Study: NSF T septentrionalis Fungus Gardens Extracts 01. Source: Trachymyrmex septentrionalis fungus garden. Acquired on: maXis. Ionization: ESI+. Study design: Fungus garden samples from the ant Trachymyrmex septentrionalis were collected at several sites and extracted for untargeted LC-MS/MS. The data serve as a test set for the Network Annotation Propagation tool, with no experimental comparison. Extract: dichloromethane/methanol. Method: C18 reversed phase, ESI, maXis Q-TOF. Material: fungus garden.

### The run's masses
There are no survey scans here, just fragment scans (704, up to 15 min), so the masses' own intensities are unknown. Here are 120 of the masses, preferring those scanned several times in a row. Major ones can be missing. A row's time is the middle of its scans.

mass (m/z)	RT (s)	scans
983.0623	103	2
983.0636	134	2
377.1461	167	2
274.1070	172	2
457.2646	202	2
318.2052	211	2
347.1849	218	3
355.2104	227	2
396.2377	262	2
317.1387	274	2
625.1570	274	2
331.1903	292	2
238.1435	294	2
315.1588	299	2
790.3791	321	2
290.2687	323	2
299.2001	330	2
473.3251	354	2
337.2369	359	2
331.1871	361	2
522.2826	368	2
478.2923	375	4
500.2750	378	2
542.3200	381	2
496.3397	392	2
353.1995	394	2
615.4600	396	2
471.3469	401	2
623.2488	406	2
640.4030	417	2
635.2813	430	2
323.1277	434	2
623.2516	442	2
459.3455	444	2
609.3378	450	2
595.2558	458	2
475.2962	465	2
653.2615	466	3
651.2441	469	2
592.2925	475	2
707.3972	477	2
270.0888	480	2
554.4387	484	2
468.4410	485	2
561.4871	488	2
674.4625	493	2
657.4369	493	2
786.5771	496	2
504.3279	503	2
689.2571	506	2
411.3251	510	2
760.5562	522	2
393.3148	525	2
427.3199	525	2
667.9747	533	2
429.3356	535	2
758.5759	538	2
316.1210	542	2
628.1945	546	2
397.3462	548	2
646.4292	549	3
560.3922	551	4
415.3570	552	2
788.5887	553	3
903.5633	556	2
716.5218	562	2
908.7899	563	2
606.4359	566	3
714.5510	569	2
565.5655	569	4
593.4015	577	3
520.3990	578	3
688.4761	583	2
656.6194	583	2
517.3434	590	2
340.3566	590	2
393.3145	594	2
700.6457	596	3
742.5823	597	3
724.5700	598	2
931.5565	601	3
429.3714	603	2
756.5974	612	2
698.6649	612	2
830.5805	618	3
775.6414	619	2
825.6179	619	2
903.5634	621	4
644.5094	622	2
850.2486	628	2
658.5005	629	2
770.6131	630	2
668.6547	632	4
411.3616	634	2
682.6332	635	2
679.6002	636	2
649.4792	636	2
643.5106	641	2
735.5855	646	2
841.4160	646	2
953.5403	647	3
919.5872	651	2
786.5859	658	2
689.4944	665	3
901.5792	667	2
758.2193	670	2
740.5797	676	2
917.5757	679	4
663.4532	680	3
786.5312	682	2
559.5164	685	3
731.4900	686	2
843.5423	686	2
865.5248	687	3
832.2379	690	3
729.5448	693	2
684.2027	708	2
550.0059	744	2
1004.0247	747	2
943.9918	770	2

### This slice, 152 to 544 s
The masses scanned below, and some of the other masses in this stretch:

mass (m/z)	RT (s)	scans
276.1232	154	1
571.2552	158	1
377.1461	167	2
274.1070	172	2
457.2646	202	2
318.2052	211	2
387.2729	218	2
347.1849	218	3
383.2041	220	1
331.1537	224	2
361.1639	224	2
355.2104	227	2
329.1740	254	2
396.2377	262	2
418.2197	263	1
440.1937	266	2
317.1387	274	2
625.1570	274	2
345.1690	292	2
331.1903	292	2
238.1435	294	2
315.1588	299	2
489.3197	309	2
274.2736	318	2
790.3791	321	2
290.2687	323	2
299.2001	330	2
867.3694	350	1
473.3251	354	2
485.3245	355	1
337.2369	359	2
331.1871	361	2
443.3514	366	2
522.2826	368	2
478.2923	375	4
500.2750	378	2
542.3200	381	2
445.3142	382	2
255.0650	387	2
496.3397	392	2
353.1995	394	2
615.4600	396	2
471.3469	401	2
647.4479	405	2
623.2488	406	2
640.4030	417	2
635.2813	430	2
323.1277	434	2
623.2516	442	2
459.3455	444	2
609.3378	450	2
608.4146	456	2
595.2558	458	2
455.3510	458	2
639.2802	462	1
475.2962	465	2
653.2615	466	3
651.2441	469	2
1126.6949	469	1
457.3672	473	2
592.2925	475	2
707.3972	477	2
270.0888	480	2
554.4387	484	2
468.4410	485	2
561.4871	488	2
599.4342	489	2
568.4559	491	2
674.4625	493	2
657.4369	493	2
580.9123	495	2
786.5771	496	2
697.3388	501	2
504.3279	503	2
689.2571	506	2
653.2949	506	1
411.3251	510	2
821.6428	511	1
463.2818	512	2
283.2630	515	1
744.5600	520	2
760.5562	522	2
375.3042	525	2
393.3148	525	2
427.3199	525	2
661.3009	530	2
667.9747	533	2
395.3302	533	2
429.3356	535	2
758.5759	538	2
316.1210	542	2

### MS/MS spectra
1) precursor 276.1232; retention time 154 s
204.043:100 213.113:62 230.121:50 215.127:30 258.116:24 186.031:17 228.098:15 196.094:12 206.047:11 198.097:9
Tentative composition C15H18NO4+. This scan alone may not settle the call.

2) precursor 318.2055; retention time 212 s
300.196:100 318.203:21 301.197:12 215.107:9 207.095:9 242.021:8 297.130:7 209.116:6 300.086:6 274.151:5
The ion is C19H28NO3+. (p = 0.96).
Peak formulas, by exact mass:
215.107 = C14H15O2+
300.196 = C19H26NO2+ (loss of H2O)
318.203 = C19H28NO3+ (precursor)

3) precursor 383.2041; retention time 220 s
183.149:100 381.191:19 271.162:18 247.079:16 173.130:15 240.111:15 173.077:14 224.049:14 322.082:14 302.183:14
Tentative composition C20H31O7+. This scan alone may not settle the call. Much of the strong signal is not assigned to this ion.

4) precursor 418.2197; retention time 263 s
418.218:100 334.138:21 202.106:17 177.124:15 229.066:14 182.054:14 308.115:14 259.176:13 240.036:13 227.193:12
Tentative composition C21H33NNaO6+. Another ion of the same compound would help confirm this.

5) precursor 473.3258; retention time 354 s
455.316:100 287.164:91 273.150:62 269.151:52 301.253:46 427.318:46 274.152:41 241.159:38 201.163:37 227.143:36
The ion is C29H45O5+. (p = 0.98).
Peak formulas, by exact mass:
201.163 = C15H21+
227.143 = C16H19O+
241.159 = C17H21O+
287.164 = C18H23O3+
301.253 = C21H33O+
427.318 = C28H43O3+ (loss of CH2O2)
455.316 = C29H43O4+ (loss of H2O)

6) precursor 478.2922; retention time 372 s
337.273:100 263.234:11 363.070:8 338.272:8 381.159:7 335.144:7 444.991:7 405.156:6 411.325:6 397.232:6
Fragments are those of a lysophosphatidylethanolamine. Mass fits LPE 18:2, C23H44NO7P, as [M+H]+.
Peak formulas, by exact mass:
337.273 = C21H37O3+

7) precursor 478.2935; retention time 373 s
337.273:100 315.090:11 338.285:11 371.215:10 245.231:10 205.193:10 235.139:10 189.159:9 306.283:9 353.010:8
Fragments are those of a lysophosphatidylethanolamine. Mass fits LPE 18:2, C23H44NO7P, as [M+H]+.
Peak formulas, by exact mass:
337.273 = C21H37O3+

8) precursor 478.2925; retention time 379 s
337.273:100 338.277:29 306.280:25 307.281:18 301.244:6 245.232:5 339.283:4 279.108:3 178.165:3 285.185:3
Fragments are those of a lysophosphatidylethanolamine. Mass fits LPE 18:2, C23H44NO7P, as [M+H]+.
Peak formulas, by exact mass:
306.280 = C20H36NO+
337.273 = C21H37O3+

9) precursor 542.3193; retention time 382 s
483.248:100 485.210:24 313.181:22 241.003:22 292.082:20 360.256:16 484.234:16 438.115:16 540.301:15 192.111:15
Tentative composition C26H50NNaO7P+. This scan alone may not settle the call.

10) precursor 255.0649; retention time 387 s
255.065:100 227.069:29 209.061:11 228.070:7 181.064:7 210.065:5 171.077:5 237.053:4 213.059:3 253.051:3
C15H11O4+; most likely C15H10O4 as [M+H]+. No structure assigned.

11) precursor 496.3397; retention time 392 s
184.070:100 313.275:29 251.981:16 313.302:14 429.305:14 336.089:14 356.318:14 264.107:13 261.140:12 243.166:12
Tentative composition C24H51NO7P+.

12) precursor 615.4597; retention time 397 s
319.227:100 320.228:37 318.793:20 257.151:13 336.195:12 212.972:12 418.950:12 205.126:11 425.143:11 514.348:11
The ion is C36H64NaO6+. This scan alone may not settle the call.

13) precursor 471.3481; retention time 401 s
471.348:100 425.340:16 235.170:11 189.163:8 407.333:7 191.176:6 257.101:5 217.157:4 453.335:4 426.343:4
Tentative composition C30H47O4+.

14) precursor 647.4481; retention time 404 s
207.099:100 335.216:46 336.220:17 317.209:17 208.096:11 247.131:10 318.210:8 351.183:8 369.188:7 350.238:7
The ion is C36H64NaO8+. This scan alone may not settle the call. (p = 0.91).
Peak formulas, by exact mass:
207.099 = C10H16NaO3+
247.131 = C13H20NaO3+
317.209 = C18H30NaO3+
369.188 = C17H30NaO7+

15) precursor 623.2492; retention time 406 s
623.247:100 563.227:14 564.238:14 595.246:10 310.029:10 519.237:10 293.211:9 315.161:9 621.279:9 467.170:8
The ion is C35H35N4O7+. This scan alone may not settle the call.

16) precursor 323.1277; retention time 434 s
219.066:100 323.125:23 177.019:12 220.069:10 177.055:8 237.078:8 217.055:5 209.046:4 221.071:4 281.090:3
C20H19O4+; most likely C20H18O4 as [M+H]+. No structure assigned. This scan alone may not settle the call. (p = 0.73).
Peak formulas, by exact mass:
177.019 = C9H5O4+
177.055 = C10H9O3+
219.066 = C12H11O4+
323.125 = C20H19O4+ (precursor)

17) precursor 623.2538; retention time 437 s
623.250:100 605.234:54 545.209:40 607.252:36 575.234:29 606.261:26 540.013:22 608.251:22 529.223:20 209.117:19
Losses from the precursor: C6H6 to 545.209. Formula: undetermined. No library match.

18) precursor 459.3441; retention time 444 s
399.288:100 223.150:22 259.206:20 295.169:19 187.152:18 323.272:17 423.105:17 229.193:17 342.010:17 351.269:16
Tentative composition C29H47O4+. This scan alone may not settle the call.

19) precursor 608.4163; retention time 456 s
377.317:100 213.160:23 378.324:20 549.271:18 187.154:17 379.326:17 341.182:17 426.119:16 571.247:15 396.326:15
Tentative composition C34H58NO8+. This scan alone may not settle the call. Much of the strong signal is not assigned to this ion.

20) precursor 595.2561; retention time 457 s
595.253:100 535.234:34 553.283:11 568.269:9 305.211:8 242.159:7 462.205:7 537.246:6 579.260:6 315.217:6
Tentative composition C34H35N4O6+. This scan alone may not settle the call.

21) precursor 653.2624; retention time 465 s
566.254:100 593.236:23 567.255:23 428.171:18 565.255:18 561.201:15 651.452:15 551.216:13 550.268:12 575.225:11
Candidate ion formulas, none certain: C30H39F2N4O10+ 0.16; C33H38FN4O9+ 0.08. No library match.

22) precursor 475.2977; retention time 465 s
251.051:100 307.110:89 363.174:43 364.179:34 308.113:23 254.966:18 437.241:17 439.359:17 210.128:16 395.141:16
Tentative composition C28H44O4P+. This scan alone may not settle the call.

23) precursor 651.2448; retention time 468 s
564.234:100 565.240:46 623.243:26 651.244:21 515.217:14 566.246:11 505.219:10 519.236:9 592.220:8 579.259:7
Tentative composition C36H35N4O8+.

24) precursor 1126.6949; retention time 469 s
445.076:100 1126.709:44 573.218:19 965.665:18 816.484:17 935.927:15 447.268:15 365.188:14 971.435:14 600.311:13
Tentative composition C54H106NNaO19P+. Another ion of the same compound would help confirm this. (p = 0.72).
Peak formulas, by exact mass:
447.268 = C33H35O+
1126.709 = C54H106NNaO19P+ (precursor)

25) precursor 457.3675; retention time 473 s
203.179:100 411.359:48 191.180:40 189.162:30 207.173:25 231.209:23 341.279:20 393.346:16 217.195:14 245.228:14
The ion is C30H49O3+.

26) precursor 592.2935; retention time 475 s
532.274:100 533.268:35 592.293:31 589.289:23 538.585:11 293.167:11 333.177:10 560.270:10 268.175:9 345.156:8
Tentative composition C35H38N5O4+. This scan alone may not settle the call.

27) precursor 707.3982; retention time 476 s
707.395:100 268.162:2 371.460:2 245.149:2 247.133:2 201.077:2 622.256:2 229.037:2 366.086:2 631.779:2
Tentative composition C36H60NaO12+. This scan alone may not settle the call.

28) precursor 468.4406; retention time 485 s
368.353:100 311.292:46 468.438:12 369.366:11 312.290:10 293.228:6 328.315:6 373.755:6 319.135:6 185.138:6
The ion is C29H58NO3+. (p = 0.95).
Peak formulas, by exact mass:
312.290 = C19H38NO2+
368.353 = C23H46NO2+
468.438 = C29H58NO3+ (precursor)

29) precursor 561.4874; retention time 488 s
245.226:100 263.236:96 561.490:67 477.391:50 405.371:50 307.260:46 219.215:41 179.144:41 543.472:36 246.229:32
The ion is C36H65O4+.

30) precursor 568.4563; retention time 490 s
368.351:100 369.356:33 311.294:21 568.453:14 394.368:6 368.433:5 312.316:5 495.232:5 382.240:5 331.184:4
Tentative composition C33H62NO6+. This scan alone may not settle the call. (p = 0.78).
Peak formulas, by exact mass:
311.294 = C20H39O2+
368.351 = C23H46NO2+
394.368 = C25H48NO2+
568.453 = C33H62NO6+ (precursor)

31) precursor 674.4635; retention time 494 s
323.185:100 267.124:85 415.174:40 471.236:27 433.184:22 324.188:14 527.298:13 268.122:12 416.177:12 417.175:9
Tentative composition C39H64NO8+. Another ion of the same compound would help confirm this.

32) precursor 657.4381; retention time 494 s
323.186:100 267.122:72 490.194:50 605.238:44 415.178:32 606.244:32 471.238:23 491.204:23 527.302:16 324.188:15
[M+H]+ of C39H60O8; best candidate, uncertain: CC(C)(C)c1cc(CCC(=O)OCC(CO)(CO)COC(=O)CCc2cc(C(C)(C)C)c(O)c(C(C)(C)C)c2)cc(C(C)(C)C)c1O. (p = 0.54).
Candidates for C39H60O8 [M+H]+, with the chance of each:
CC(C)(C)c1cc(CCC(=O)OCC(CO)(CO)COC(=O)CCc2cc(C(C)(C)C)c(O)c(C(C)(C)C)c2)cc(C(C)(C)C)c1O (0.54)
CC(C)(C)c1cc(CCC(=O)OCC(C)(COC(=O)CCc2cc(C(C)(C)C)c(O)c(C(C)(C)C)c2)C(O)O)cc(C(C)(C)C)c1O (0.03)
none of these (0.43)
Peak formulas, by exact mass:
267.122 = C14H19O5+
323.186 = C18H27O5+
471.238 = C27H35O7+
527.302 = C31H43O7+

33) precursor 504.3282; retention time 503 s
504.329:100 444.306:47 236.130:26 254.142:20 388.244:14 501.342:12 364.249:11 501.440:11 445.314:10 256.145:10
The ion is C27H47NNaO6+. This scan alone may not settle the call.

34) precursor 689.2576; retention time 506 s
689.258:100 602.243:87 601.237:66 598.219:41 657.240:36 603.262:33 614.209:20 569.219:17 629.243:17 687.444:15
The ion is C37H38N4NaO8+. Another ion of the same compound would help confirm this.

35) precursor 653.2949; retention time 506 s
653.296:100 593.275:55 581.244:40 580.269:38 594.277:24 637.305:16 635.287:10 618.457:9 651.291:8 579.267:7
Tentative composition C37H41N4O7+. (p = 0.81).
Peak formulas, by exact mass:
580.269 = C36H38NO6+ (loss of CH3N3O)
593.275 = C35H37N4O5+ (loss of C2H4O2)
635.287 = C37H39N4O6+ (loss of H2O)
653.296 = C37H41N4O7+ (precursor)

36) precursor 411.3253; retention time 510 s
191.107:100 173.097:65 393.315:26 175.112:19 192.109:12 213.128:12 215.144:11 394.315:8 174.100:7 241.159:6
C28H43O2+; most likely C28H42O2 as [M+H]+. No structure assigned. (p = 0.96).
Candidates, with the chance of each:
C=C(CCC(C)C1CCC2C3=C(CCC21C)C1(C)CCC(O)CC1=CC3=O)C(C)C as [M+H]+ (in silico) (0.18)
Ergosterol peroxide, CC(C)C(C)C=CC(C)C1CCC2C1(C)CCC1C23C=CC2(CC(O)CCC12C)OO3 as [M+H-H2O]+ (0.13)
none of these (0.69)
Peak formulas, by exact mass:
173.097 = C12H13O+
175.112 = C12H15O+
191.107 = C12H15O2+
213.128 = C15H17O+
215.144 = C15H19O+
241.159 = C17H21O+
393.315 = C28H41O+ (loss of H2O)

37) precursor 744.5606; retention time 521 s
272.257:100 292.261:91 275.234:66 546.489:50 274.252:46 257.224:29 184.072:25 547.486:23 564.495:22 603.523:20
Tentative composition C41H78NO10+. This scan alone may not settle the call. (p = 0.86).
Peak formulas, by exact mass:
272.257 = C16H34NO2+
274.252 = C19H32N+
546.489 = C35H64NO3+
547.486 = C39H63O+
603.523 = C38H69NO4+•

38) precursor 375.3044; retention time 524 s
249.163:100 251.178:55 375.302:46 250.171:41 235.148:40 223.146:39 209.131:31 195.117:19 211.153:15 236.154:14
Tentative composition C28H39+. This scan alone may not settle the call.

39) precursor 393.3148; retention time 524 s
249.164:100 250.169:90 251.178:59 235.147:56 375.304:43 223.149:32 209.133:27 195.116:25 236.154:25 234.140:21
Tentative composition C28H41O+. (p = 0.86).
Peak formulas, by exact mass:
195.116 = C15H15+
223.149 = C17H19+
234.140 = C18H18+•
235.147 = C18H19+
249.164 = C19H21+
375.304 = C28H39+ (loss of H2O)

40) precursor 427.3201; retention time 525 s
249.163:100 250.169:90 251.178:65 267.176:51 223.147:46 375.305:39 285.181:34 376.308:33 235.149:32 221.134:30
Tentative composition C28H43O3+.

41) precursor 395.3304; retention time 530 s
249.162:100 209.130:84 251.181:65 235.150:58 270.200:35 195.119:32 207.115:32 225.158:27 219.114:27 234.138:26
Tentative composition C28H43O+. Much of the strong signal is not assigned to this ion.

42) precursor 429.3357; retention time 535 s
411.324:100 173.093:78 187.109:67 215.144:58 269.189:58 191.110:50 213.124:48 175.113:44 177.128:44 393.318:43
The ion is C28H45O3+. Much of the strong signal is not assigned to this ion.

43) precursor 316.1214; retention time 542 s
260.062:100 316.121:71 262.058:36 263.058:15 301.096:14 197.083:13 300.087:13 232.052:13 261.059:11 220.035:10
The ion is C17H19ClN3O+. This scan alone may not settle the call. Much of the strong signal is not assigned to this ion.

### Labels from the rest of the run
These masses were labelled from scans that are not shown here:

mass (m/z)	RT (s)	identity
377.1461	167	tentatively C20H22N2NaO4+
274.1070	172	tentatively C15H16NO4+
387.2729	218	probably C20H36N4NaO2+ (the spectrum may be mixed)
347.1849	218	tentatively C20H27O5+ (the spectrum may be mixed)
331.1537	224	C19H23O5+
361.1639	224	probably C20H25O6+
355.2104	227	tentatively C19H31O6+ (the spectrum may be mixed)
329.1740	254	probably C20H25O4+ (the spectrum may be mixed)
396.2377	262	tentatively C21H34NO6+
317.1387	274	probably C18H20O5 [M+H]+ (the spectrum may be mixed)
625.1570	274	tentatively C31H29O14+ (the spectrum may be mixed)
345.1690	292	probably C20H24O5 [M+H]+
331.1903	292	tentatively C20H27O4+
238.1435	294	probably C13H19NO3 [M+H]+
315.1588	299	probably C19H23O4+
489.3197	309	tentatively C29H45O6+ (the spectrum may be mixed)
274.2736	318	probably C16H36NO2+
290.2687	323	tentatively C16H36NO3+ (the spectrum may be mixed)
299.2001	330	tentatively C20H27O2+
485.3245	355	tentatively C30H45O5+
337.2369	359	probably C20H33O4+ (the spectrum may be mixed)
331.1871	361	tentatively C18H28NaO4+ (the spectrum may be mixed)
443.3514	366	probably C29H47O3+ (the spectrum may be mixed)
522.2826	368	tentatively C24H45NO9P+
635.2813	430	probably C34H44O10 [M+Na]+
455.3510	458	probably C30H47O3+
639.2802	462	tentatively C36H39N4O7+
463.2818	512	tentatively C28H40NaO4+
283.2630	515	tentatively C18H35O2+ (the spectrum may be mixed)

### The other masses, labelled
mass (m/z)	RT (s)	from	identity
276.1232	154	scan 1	tentatively C15H18NO4+
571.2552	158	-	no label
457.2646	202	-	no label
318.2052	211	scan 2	C19H28NO3+
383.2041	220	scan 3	tentatively C20H31O7+ (the spectrum may be mixed)
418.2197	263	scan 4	tentatively C21H33NNaO6+
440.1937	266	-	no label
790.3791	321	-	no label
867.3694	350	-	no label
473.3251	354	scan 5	C29H45O5+
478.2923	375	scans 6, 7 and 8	LPE 18:2, C23H44NO7P [M+H]+
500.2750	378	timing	probably [M+Na]+ of the molecule that gives 478.2923 (LPE 18:2)
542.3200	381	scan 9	tentatively C26H50NNaO7P+
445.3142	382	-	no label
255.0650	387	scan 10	probably C15H10O4 [M+H]+
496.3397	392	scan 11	tentatively C24H51NO7P+
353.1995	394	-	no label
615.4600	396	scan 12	probably C36H64NaO6+
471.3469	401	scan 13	tentatively C30H47O4+
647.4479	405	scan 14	probably C36H64NaO8+
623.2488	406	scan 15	probably C35H35N4O7+
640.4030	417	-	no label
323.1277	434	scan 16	probably C20H18O4 [M+H]+
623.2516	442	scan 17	no label
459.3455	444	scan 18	tentatively C29H47O4+
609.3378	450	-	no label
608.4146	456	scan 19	tentatively C34H58NO8+ (the spectrum may be mixed)
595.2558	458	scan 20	tentatively C34H35N4O6+
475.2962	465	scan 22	tentatively C28H44O4P+
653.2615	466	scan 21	no label
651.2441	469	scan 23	tentatively C36H35N4O8+
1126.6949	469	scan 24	tentatively C54H106NNaO19P+
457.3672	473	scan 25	probably C30H49O3+
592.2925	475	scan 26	tentatively C35H38N5O4+
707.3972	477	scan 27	tentatively C36H60NaO12+
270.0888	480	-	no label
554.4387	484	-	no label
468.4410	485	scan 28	C29H58NO3+
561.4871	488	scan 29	probably C36H65O4+
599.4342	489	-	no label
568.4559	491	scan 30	tentatively C33H62NO6+
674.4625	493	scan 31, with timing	probably [M+NH4]+ of the molecule that gives 657.4369 (C39H60O8), usually a lab contaminant
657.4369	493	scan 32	tentatively CC(C)(C)c1cc(CCC(=O)OCC(CO)(CO)COC(=O)CCc2cc(C(C)(C)C)c(O)c(C(C)(C)C)c2)cc(C(C)(C)C)c1O, C39H60O8 [M+H]+, usually a lab contaminant
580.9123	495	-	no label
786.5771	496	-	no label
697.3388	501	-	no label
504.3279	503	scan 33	probably C27H47NNaO6+
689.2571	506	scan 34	probably C37H38N4NaO8+
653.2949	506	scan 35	tentatively C37H41N4O7+
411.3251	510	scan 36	probably C28H42O2 [M+H]+
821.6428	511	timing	probably [2M+H]+ of the molecule that gives 411.3251 (C28H42O2)
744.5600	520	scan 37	tentatively C41H78NO10+
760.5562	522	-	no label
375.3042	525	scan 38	tentatively C28H39+
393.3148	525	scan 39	tentatively C28H41O+
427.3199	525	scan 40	tentatively C28H43O3+
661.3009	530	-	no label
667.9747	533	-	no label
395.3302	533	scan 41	tentatively C28H43O+ (the spectrum may be mixed)
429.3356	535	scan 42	probably C28H45O3+ (the spectrum may be mixed)
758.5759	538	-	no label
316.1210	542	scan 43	probably C17H19ClN3O+ (the spectrum may be mixed)

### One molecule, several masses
- At 375 s, 2 masses probably come from one molecule, LPE 18:2 (C23H44NO7P): 478.2923 [M+H]+ and 500.2750 [M+Na]+.
- At 493 s, 2 masses probably come from one molecule, tentatively CC(C)(C)c1cc(CCC(=O)OCC(CO)(CO)COC(=O)CCc2cc(C(C)(C)C)c(O)c(C(C)(C)C)c2)cc(C(C)(C)C)c1O (C39H60O8), usually a lab contaminant: 657.4369 [M+H]+ and 674.4625 [M+NH4]+.
- At 510 s, 2 masses probably come from one molecule, C28H42O2: 411.3251 [M+H]+ and 821.6428 [2M+H]+.